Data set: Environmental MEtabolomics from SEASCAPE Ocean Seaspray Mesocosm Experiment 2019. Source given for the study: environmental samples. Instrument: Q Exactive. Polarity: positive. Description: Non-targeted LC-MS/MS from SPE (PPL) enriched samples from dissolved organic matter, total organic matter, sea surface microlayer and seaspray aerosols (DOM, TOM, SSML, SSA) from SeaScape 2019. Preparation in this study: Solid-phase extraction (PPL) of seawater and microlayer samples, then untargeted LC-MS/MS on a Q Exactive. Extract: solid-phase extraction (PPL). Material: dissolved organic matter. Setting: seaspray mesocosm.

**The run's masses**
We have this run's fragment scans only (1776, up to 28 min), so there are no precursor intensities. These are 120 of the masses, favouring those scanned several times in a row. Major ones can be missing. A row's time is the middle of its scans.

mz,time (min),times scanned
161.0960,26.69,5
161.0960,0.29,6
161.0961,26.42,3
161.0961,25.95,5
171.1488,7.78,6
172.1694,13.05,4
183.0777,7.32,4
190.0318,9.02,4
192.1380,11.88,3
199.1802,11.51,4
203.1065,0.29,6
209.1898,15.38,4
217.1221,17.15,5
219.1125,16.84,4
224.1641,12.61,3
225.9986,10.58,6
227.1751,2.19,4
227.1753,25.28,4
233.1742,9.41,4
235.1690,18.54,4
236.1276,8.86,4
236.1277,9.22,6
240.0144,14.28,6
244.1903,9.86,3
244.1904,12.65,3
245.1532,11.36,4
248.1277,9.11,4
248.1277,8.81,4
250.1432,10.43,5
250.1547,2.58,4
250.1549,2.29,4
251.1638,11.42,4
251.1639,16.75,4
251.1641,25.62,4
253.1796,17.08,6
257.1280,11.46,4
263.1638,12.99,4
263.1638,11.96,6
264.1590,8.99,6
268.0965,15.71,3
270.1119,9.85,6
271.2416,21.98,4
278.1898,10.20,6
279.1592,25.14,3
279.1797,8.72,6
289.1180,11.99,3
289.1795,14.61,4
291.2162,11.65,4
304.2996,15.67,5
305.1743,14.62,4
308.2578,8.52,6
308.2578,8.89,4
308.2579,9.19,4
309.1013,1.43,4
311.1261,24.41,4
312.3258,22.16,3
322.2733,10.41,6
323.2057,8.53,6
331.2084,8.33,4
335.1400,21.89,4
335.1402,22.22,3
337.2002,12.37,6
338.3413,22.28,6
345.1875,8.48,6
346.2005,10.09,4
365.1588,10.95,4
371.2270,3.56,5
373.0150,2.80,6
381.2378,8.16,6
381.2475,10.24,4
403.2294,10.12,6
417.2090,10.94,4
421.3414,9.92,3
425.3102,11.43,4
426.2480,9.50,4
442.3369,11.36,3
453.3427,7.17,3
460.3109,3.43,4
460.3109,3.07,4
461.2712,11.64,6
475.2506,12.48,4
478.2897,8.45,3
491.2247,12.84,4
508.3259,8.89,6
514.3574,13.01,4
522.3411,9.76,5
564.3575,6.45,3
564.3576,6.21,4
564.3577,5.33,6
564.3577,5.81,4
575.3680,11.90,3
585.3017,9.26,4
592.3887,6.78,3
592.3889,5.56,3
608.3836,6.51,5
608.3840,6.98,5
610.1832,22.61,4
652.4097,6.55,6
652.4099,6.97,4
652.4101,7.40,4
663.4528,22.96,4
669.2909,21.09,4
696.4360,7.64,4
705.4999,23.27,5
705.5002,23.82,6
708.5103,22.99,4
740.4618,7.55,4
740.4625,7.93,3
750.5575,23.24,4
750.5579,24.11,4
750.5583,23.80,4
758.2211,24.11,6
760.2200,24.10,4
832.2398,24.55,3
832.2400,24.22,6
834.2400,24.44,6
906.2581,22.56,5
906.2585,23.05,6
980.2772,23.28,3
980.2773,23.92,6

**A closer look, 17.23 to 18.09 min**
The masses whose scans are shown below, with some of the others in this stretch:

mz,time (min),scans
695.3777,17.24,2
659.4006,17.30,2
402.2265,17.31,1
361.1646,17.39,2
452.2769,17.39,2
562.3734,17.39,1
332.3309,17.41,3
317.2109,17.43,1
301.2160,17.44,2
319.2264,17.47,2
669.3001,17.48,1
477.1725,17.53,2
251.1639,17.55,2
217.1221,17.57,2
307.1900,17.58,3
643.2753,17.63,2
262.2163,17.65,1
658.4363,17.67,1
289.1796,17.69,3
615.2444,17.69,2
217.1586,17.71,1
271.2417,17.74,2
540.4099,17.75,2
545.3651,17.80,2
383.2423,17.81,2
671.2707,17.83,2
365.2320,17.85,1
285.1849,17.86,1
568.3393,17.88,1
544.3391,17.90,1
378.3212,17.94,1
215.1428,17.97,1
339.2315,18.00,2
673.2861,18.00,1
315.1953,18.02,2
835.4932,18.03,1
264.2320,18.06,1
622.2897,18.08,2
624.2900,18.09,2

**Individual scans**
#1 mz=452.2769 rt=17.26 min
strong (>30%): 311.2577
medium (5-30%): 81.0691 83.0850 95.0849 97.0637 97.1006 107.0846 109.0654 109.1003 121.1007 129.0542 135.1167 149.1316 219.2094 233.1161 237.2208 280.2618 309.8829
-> Level 3: LPE 16:1 | C21H42NO7P | [M+H]+.
Peaks: 311.2577 C19H35O3+; 237.2208 C16H29O+; 233.1161 C14H17O3+; 219.2094 C16H27+; 149.1316 C11H17+; 135.1167 C10H15+; 129.0542 C6H9O3+; 121.1007 C9H13+; 109.1003 C8H13+; 109.0654 C7H9O+; 107.0846 C8H11+; 97.1006 C7H13+; 97.0637 C6H9O+; 95.0849 C7H11+; 83.0850 C6H11+; 81.0691 C6H9+

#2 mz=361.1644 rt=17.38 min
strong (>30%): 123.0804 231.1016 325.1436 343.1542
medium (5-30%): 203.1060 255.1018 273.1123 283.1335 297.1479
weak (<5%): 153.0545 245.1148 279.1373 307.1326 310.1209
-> C20H25O6+; most likely C20H24O6 as [M+H]+. No structure assigned. Estimated probability 0.96.
Peaks: 343.1542 C20H23O5+ loss of H2O; 325.1436 C20H21O4+ loss of 2 H2O; 297.1479 C19H21O3+ loss of CH2O2 + H2O; 273.1123 C16H17O4+ loss of C4H8O2; 255.1018 C16H15O3+; 231.1016 C14H15O3+; 203.1060 C13H15O2+; 153.0545 C8H9O3+; 123.0804 C8H11O+

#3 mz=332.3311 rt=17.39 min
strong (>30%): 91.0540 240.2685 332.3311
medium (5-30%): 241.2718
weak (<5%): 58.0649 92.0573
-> Benzyl-dimethyl-tetradecylammonium, CCCCCCCCCCCCCC[N+](C)(C)Cc1ccccc1 or a close isomer (C23H42N, [M]+). Estimated probability 0.96.
Peaks: 332.3311 C23H42N+ precursor; 240.2685 C16H34N+ loss of C7H8; 91.0540 C7H7+; 58.0649 C3H8N+

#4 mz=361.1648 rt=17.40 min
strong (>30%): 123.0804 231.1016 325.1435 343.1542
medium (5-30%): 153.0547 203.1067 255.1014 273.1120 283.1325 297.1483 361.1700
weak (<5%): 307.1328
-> C20H25O6+; most likely C20H24O6 as [M+H]+. No structure assigned. Estimated probability 0.96.
Peaks: 343.1542 C20H23O5+ loss of H2O; 325.1435 C20H21O4+ loss of 2 H2O; 297.1483 C19H21O3+ loss of CH2O2 + H2O; 283.1325 C18H19O3+ loss of C2H6O3; 273.1120 C16H17O4+ loss of C4H8O2; 255.1014 C16H15O3+; 231.1016 C14H15O3+; 203.1067 C13H15O2+; 153.0547 C8H9O3+; 123.0804 C8H11O+

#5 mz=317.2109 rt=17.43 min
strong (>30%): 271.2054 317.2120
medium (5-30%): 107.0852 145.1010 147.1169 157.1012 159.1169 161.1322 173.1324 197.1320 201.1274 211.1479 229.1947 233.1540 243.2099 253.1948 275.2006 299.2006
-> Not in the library, but it fragments like Quadrone (CC1(C)CC23C4COC(=O)C2CCC1C3CC4=O) offset by +68.0626 = +C5H8. That gives C20H28O3 ([M+H]+). The scaffold is a hypothesis.
Peaks: 317.2120 C20H29O3+ precursor; 299.2006 C20H27O2+ loss of H2O; 271.2054 C19H27O+ loss of CH2O2; 253.1948 C19H25+ loss of CH2O2 + H2O; 243.2099 C18H27+ loss of C2H2O3; 229.1947 C17H25+ loss of C3H4O3; 211.1479 C16H19+; 201.1274 C14H17O+; 197.1320 C15H17+; 173.1324 C13H17+; 161.1322 C12H17+; 159.1169 C12H15+; 157.1012 C12H13+; 147.1169 C11H15+; 145.1010 C11H13+; 107.0852 C8H11+

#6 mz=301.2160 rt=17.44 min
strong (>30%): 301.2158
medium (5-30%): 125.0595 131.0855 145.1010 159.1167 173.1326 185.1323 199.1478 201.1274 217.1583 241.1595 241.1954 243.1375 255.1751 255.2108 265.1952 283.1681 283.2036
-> Ion formula C20H29O2+; adduct and structure open. Estimated probability 0.99.
Peaks: 301.2158 C20H29O2+ precursor; 265.1952 C20H25+ loss of 2 H2O; 255.2108 C19H27+ loss of CH2O2; 243.1375 C16H19O2+ loss of C4H10; 241.1954 C18H25+ loss of C2H4O2; 217.1583 C15H21O+ loss of C5H8O; 201.1274 C14H17O+; 199.1478 C15H19+; 185.1323 C14H17+; 173.1326 C13H17+; 159.1167 C12H15+; 145.1010 C11H13+; 131.0855 C10H11+; 125.0595 C7H9O2+

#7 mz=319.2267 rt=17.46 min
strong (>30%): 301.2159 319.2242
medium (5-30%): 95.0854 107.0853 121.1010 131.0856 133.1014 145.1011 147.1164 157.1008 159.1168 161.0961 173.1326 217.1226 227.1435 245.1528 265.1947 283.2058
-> Ion formula C20H31O3+; adduct and structure open. Estimated probability 1.00.
Peaks: 319.2242 C20H31O3+ precursor; 301.2159 C20H29O2+ loss of H2O; 283.2058 C20H27O+ loss of 2 H2O; 265.1947 C20H25+ loss of 3 H2O; 245.1528 C16H21O2+ loss of C4H10O; 217.1226 C14H17O2+; 173.1326 C13H17+; 161.0961 C11H13O+; 159.1168 C12H15+; 157.1008 C12H13+; 147.1164 C11H15+; 145.1011 C11H13+; 133.1014 C10H13+; 131.0856 C10H11+; 121.1010 C9H13+; 107.0853 C8H11+; 95.0854 C7H11+

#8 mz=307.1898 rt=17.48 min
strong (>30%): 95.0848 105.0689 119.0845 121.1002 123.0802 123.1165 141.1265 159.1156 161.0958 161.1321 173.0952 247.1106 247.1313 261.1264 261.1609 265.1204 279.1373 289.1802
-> Ion formula C18H27O4+; adduct and structure open. Estimated probability 0.99.
Peaks: 173.0952 C12H13O+; 161.1321 C12H17+; 161.0958 C11H13O+; 159.1156 C12H15+; 141.1265 C9H17O+; 123.1165 C9H15+; 123.0802 C8H11O+; 121.1002 C9H13+; 119.0845 C9H11+; 105.0689 C8H9+; 95.0848 C7H11+

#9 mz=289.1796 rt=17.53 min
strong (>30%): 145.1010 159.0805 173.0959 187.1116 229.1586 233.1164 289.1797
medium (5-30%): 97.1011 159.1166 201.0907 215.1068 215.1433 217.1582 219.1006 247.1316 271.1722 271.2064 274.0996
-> Ion formula C18H25O3+; adduct and structure open. Estimated probability 0.99.
Peaks: 289.1797 C18H25O3+ precursor; 247.1316 C15H19O3+ loss of C3H6; 233.1164 C14H17O3+ loss of C4H8; 229.1586 C16H21O+ loss of C2H4O2; 219.1006 C13H15O3+ loss of C5H10; 217.1582 C15H21O+ loss of C3H4O2; 215.1433 C15H19O+ loss of C3H6O2; 215.1068 C14H15O2+ loss of C4H10O; 201.0907 C13H13O2+ loss of C5H12O; 187.1116 C13H15O+; 173.0959 C12H13O+; 159.1166 C12H15+; 159.0805 C11H11O+; 145.1010 C11H13+; 97.1011 C7H13+

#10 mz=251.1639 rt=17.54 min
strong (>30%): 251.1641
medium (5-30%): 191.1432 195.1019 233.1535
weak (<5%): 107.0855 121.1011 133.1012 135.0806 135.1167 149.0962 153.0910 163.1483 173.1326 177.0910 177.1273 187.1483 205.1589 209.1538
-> C15H23O3+; most likely C15H22O3 as [M+H]+. No structure assigned. Estimated probability 0.93.
Peaks: 251.1641 C15H23O3+ precursor; 233.1535 C15H21O2+ loss of H2O; 209.1538 C13H21O2+ loss of C2H2O; 205.1589 C14H21O+ loss of CH2O2; 195.1019 C11H15O3+ loss of C4H8; 191.1432 C13H19O+ loss of C2H4O2; 187.1483 C14H19+ loss of CH2O2 + H2O; 177.1273 C12H17O+ loss of C3H6O2; 177.0910 C11H13O2+ loss of C4H10O; 173.1326 C13H17+ loss of C2H6O3; 163.1483 C12H19+ loss of C3H4O3; 153.0910 C9H13O2+ loss of C6H10O; 149.0962 C10H13O+; 135.1167 C10H15+; 135.0806 C9H11O+; 133.1012 C10H13+; 121.1011 C9H13+; 107.0855 C8H11+

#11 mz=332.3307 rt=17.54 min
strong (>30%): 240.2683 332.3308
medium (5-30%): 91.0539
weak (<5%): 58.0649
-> Benzyl-dimethyl-tetradecylammonium, CCCCCCCCCCCCCC[N+](C)(C)Cc1ccccc1 or a close isomer (C23H42N, [M]+). Estimated probability 0.97. Likely class: Benzene and substituted derivatives.
Peaks: 332.3308 C23H42N+ precursor; 240.2683 C16H34N+ loss of C7H8; 91.0539 C7H7+; 58.0649 C3H8N+

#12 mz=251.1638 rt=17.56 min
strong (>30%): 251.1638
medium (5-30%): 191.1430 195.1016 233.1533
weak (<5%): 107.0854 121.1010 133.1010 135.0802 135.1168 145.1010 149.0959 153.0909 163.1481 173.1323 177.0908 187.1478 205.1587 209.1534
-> C15H23O3+; most likely C15H22O3 as [M+H]+. No structure assigned. Estimated probability 0.94.
Peaks: 251.1638 C15H23O3+ precursor; 233.1533 C15H21O2+ loss of H2O; 209.1534 C13H21O2+ loss of C2H2O; 205.1587 C14H21O+ loss of CH2O2; 195.1016 C11H15O3+ loss of C4H8; 191.1430 C13H19O+ loss of C2H4O2; 187.1478 C14H19+ loss of CH2O2 + H2O; 177.0908 C11H13O2+ loss of C4H10O; 173.1323 C13H17+ loss of C2H6O3; 163.1481 C12H19+ loss of C3H4O3; 153.0909 C9H13O2+ loss of C6H10O; 149.0959 C10H13O+; 145.1010 C11H13+; 135.1168 C10H15+; 135.0802 C9H11O+; 133.1010 C10H13+; 121.1010 C9H13+; 107.0854 C8H11+

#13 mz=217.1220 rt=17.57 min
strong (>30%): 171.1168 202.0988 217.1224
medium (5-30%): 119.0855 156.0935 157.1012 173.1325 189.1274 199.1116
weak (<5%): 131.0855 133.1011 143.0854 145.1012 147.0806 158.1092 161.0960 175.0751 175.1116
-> Ion formula C14H17O2+; adduct and structure open. Estimated probability 0.99.
Peaks: 217.1224 C14H17O2+ precursor; 202.0988 C13H14O2+•; 199.1116 C14H15O+ loss of H2O; 189.1274 C13H17O+ loss of CO; 175.1116 C12H15O+ loss of C2H2O; 175.0751 C11H11O2+ loss of C3H6; 173.1325 C13H17+ loss of CO2; 171.1168 C13H15+ loss of CH2O2; 161.0960 C11H13O+ loss of C3H4O; 157.1012 C12H13+ loss of C2H4O2; 156.0935 C12H12+•; 147.0806 C10H11O+ loss of C4H6O; 145.1012 C11H13+ loss of C3H4O2; 143.0854 C11H11+ loss of C3H6O2; 131.0855 C10H11+ loss of C4H6O2; 119.0855 C9H11+ loss of C5H6O2

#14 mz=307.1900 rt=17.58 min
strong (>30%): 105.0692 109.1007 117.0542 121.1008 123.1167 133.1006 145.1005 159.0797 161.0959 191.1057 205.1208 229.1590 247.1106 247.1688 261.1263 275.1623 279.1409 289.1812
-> Ion formula C18H27O4+; adduct and structure open. Estimated probability 0.98.
Chance of each structure for C18H26O4 [M+H]+: 7% CCC1=C(C)C(O)(C=CC(C)=CC(=O)OC)C(C)(C)CC1=O; 5% COC(=O)C1CC2C(=CCC3C(C)(C)CCCC23C)C(=O)O1; 5% COC(C=CC1(C)C=CC(=O)O1)C(C)=CCCC(C)C(C)=O; 4% COC(=O)CCC1(C)C(C)CCC23COC(=O)C2=CCCC31; 79% none of these
Peaks: 247.1688 C16H23O2+ loss of C2H4O2; 229.1590 C16H21O+ loss of C2H6O3; 191.1057 C12H15O2+; 161.0959 C11H13O+; 159.0797 C11H11O+; 145.1005 C11H13+; 133.1006 C10H13+; 123.1167 C9H15+; 121.1008 C9H13+; 117.0542 C5H9O3+; 109.1007 C8H13+; 105.0692 C8H9+

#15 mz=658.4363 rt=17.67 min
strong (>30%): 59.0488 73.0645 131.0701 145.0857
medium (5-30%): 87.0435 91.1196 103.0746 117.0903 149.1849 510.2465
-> C31H64NO13+; most likely C31H60O13 as [M+NH4]+. No structure assigned. Estimated probability 0.93.
Peaks: 145.0857 C7H13O3+; 131.0701 C6H11O3+; 117.0903 C6H13O2+; 103.0746 C5H11O2+; 87.0435 C4H7O2+; 73.0645 C4H9O+; 59.0488 C3H7O+

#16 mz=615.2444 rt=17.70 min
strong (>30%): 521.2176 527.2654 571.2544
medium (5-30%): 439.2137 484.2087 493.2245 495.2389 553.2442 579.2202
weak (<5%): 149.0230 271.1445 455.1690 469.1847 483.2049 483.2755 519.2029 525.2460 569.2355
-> C33H35N4O8+; most likely C33H34N4O8 as [M+H]+. No structure assigned. Estimated probability 0.94. Likely class: Tetrapyrroles and derivatives.
Peaks: 571.2544 C32H35N4O6+ loss of CO2; 553.2442 C32H33N4O5+ loss of CH2O3; 527.2654 C31H35N4O4+ loss of C2O4; 519.2029 C31H27N4O4+; 495.2389 C30H31N4O3+; 483.2755 C30H35N4O2+; 149.0230 C8H5O3+

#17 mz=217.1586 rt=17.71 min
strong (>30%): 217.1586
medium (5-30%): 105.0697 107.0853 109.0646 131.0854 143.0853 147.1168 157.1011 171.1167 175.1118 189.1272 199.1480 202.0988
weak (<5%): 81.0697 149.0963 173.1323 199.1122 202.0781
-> Ion formula C15H21O+; adduct and structure open. Estimated probability 1.00.
Peaks: 217.1586 C15H21O+ precursor; 199.1480 C15H19+ loss of H2O; 189.1272 C13H17O+ loss of C2H4; 175.1118 C12H15O+ loss of C3H6; 173.1323 C13H17+ loss of C2H4O; 171.1167 C13H15+ loss of C2H6O; 157.1011 C12H13+ loss of C3H8O; 149.0963 C10H13O+ loss of C5H8; 147.1168 C11H15+ loss of C4H6O; 143.0853 C11H11+ loss of C4H10O; 131.0854 C10H11+ loss of C5H10O; 109.0646 C7H9O+; 107.0853 C8H11+; 105.0697 C8H9+; 81.0697 C6H9+

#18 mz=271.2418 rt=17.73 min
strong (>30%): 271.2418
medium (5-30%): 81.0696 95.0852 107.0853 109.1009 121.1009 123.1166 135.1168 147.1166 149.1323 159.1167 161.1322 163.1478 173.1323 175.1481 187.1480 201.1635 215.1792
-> Ion formula C20H31+; adduct and structure open. Estimated probability 1.00.
Peaks: 271.2418 C20H31+ precursor; 215.1792 C16H23+ loss of C4H8; 201.1635 C15H21+ loss of C5H10; 187.1480 C14H19+ loss of C6H12; 175.1481 C13H19+ loss of C7H12; 173.1323 C13H17+ loss of C7H14; 163.1478 C12H19+; 161.1322 C12H17+; 159.1167 C12H15+; 149.1323 C11H17+; 147.1166 C11H15+; 135.1168 C10H15+; 123.1166 C9H15+; 121.1009 C9H13+; 109.1009 C8H13+; 107.0853 C8H11+; 95.0852 C7H11+; 81.0696 C6H9+

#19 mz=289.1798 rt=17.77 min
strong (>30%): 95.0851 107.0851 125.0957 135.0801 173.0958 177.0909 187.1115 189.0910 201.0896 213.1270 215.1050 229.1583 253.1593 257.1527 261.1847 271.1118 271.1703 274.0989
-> Ion formula C18H25O3+; adduct and structure open. Estimated probability 0.93.
Peaks: 261.1847 C17H25O2+ loss of CO; 257.1527 C17H21O2+ loss of CH4O; 229.1583 C16H21O+ loss of C2H4O2; 213.1270 C15H17O+ loss of C3H8O2; 201.0896 C13H13O2+ loss of C5H12O; 189.0910 C12H13O2+; 187.1115 C13H15O+; 177.0909 C11H13O2+; 173.0958 C12H13O+; 135.0801 C9H11O+; 125.0957 C8H13O+; 107.0851 C8H11+; 95.0851 C7H11+

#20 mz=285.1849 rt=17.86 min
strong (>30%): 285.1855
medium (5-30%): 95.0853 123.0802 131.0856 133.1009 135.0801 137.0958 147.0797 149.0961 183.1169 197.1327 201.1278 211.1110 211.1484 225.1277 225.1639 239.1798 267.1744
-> Ion formula C19H25O2+; adduct and structure open. Estimated probability 0.97.
Peaks: 285.1855 C19H25O2+ precursor; 267.1744 C19H23O+ loss of H2O; 239.1798 C18H23+ loss of CH2O2; 225.1639 C17H21+ loss of C2H4O2; 225.1277 C16H17O+ loss of C3H8O; 211.1484 C16H19+ loss of C3H6O2; 211.1110 C15H15O+ loss of C4H10O; 201.1278 C14H17O+ loss of C5H8O; 197.1327 C15H17+ loss of C4H8O2; 183.1169 C14H15+; 149.0961 C10H13O+; 147.0797 C10H11O+; 137.0958 C9H13O+; 135.0801 C9H11O+; 133.1009 C10H13+; 131.0856 C10H11+; 123.0802 C8H11O+; 95.0853 C7H11+

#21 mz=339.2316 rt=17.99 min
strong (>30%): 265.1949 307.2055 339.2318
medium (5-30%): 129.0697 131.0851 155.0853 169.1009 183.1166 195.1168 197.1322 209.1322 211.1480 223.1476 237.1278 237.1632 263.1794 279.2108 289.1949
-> Ion formula C23H31O2+; adduct and structure open. Estimated probability 0.99.
Peaks: 339.2318 C23H31O2+ precursor; 307.2055 C22H27O+ loss of CH4O; 289.1949 C22H25+; 279.2108 C21H27+ loss of C2H4O2; 265.1949 C20H25+ loss of C3H6O2; 263.1794 C20H23+ loss of C3H8O2; 237.1632 C18H21+; 237.1278 C17H17O+; 223.1476 C17H19+; 211.1480 C16H19+; 209.1322 C16H17+; 197.1322 C15H17+; 195.1168 C15H15+; 183.1166 C14H15+; 169.1009 C13H13+; 155.0853 C12H11+; 131.0851 C10H11+; 129.0697 C10H9+

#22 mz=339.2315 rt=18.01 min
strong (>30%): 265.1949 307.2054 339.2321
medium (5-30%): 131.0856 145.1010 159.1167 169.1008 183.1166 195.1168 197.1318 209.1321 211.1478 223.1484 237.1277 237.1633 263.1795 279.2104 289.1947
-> Ion formula C23H31O2+; adduct and structure open. Estimated probability 0.99.
Peaks: 339.2321 C23H31O2+ precursor; 307.2054 C22H27O+ loss of CH4O; 289.1947 C22H25+; 279.2104 C21H27+ loss of C2H4O2; 265.1949 C20H25+ loss of C3H6O2; 263.1795 C20H23+ loss of C3H8O2; 237.1633 C18H21+; 237.1277 C17H17O+; 223.1484 C17H19+; 211.1478 C16H19+; 209.1321 C16H17+; 197.1318 C15H17+; 195.1168 C15H15+; 183.1166 C14H15+; 169.1008 C13H13+; 159.1167 C12H15+; 145.1010 C11H13+; 131.0856 C10H11+

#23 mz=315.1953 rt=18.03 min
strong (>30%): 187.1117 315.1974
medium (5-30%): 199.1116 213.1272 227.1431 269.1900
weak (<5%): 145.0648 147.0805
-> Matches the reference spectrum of 1,4a-dimethyl-9-oxo-7-propan-2-yl-3,4,10,10a-tetrahydro-2H-phenanthrene-1-carboxylic acid. Formula C20H26O3, ion [M+H]+, structure CC(C)c1ccc2c(c1)C(=O)CC1C(C)(C(=O)O)CCCC21C.
Peaks: 315.1974 C20H27O3+ precursor; 269.1900 C19H25O+ loss of CH2O2; 227.1431 C16H19O+ loss of C4H8O2; 213.1272 C15H17O+; 199.1116 C14H15O+; 187.1117 C13H15O+; 147.0805 C10H11O+; 145.0648 C10H9O+

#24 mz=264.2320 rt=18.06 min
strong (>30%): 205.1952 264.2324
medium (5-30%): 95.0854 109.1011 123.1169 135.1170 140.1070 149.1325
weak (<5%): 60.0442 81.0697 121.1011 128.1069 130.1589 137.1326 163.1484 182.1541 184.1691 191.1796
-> C17H30NO+; most likely C17H29NO as [M+H]+. No structure assigned. Estimated probability 0.91. Likely class: Prenol lipids.
Chance of each structure for C17H29NO [M+H]+: 41% N-[(2E,6E)-3,7,11-trimethyldodeca-2,6,10-trienyl]acetamide, CC(=O)NCC=C(C)CCC=C(C)CCC=C(C)C; 59% none of these
Peaks: 264.2324 C17H30NO+ precursor; 205.1952 C15H25+ loss of C2H5NO; 191.1796 C14H23+ loss of C3H7NO; 184.1691 C11H22NO+ loss of C6H8; 182.1541 C11H20NO+ loss of C6H10; 163.1484 C12H19+; 149.1325 C11H17+; 140.1070 C8H14NO+; 137.1326 C10H17+; 135.1170 C10H15+; 130.1589 C8H20N+; 128.1069 C7H14NO+; 123.1169 C9H15+; 121.1011 C9H13+; 109.1011 C8H13+; 95.0854 C7H11+; 81.0697 C6H9+; 60.0442 C2H6NO+

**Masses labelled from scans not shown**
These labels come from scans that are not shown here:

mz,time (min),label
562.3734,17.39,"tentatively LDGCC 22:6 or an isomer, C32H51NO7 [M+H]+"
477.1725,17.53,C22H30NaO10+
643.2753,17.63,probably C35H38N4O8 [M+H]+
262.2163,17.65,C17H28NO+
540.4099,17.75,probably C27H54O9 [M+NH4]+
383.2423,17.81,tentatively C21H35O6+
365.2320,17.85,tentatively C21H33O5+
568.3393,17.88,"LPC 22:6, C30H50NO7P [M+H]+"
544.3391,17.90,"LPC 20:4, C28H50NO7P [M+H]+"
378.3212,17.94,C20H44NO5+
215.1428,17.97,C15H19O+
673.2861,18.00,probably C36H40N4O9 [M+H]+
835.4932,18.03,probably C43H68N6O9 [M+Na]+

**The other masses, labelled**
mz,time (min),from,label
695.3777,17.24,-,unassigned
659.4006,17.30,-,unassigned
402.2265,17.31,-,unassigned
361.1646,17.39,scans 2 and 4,probably C20H24O6 [M+H]+
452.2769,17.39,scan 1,"LPE 16:1, C21H42NO7P [M+H]+"
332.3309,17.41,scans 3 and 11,"Benzyl-dimethyl-tetradecylammonium or an isomer, C23H42N [M]+, usually a lab contaminant"
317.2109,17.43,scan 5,probably C20H28O3 [M+H]+
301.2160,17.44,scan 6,C20H29O2+
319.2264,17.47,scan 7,C20H31O3+
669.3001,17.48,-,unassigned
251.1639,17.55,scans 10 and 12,probably C15H22O3 [M+H]+
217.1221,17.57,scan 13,C14H17O2+
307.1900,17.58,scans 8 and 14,C18H27O4+
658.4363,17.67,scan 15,probably C31H60O13 [M+NH4]+
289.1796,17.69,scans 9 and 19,C18H25O3+
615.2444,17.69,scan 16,probably C33H34N4O8 [M+H]+
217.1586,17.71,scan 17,C15H21O+
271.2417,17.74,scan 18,C20H31+
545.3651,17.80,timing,probably [M+Na]+ of the molecule that gives 540.4099 (C27H54O9)
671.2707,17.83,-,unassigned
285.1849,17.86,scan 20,C19H25O2+
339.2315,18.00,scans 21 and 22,C23H31O2+
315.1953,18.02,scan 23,"putatively 1,4a-dimethyl-9-oxo-7-propan-2-yl-3,4,10,10a-tetrahydro-2H-phenanthrene-1-carboxylic acid, C20H26O3 [M+H]+"
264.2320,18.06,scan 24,probably C17H29NO [M+H]+
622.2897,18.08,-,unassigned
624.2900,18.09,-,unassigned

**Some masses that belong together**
- At 17.75 min, 2 masses probably come from one molecule, C27H54O9: 540.4099 [M+NH4]+ and 545.3651 [M+Na]+.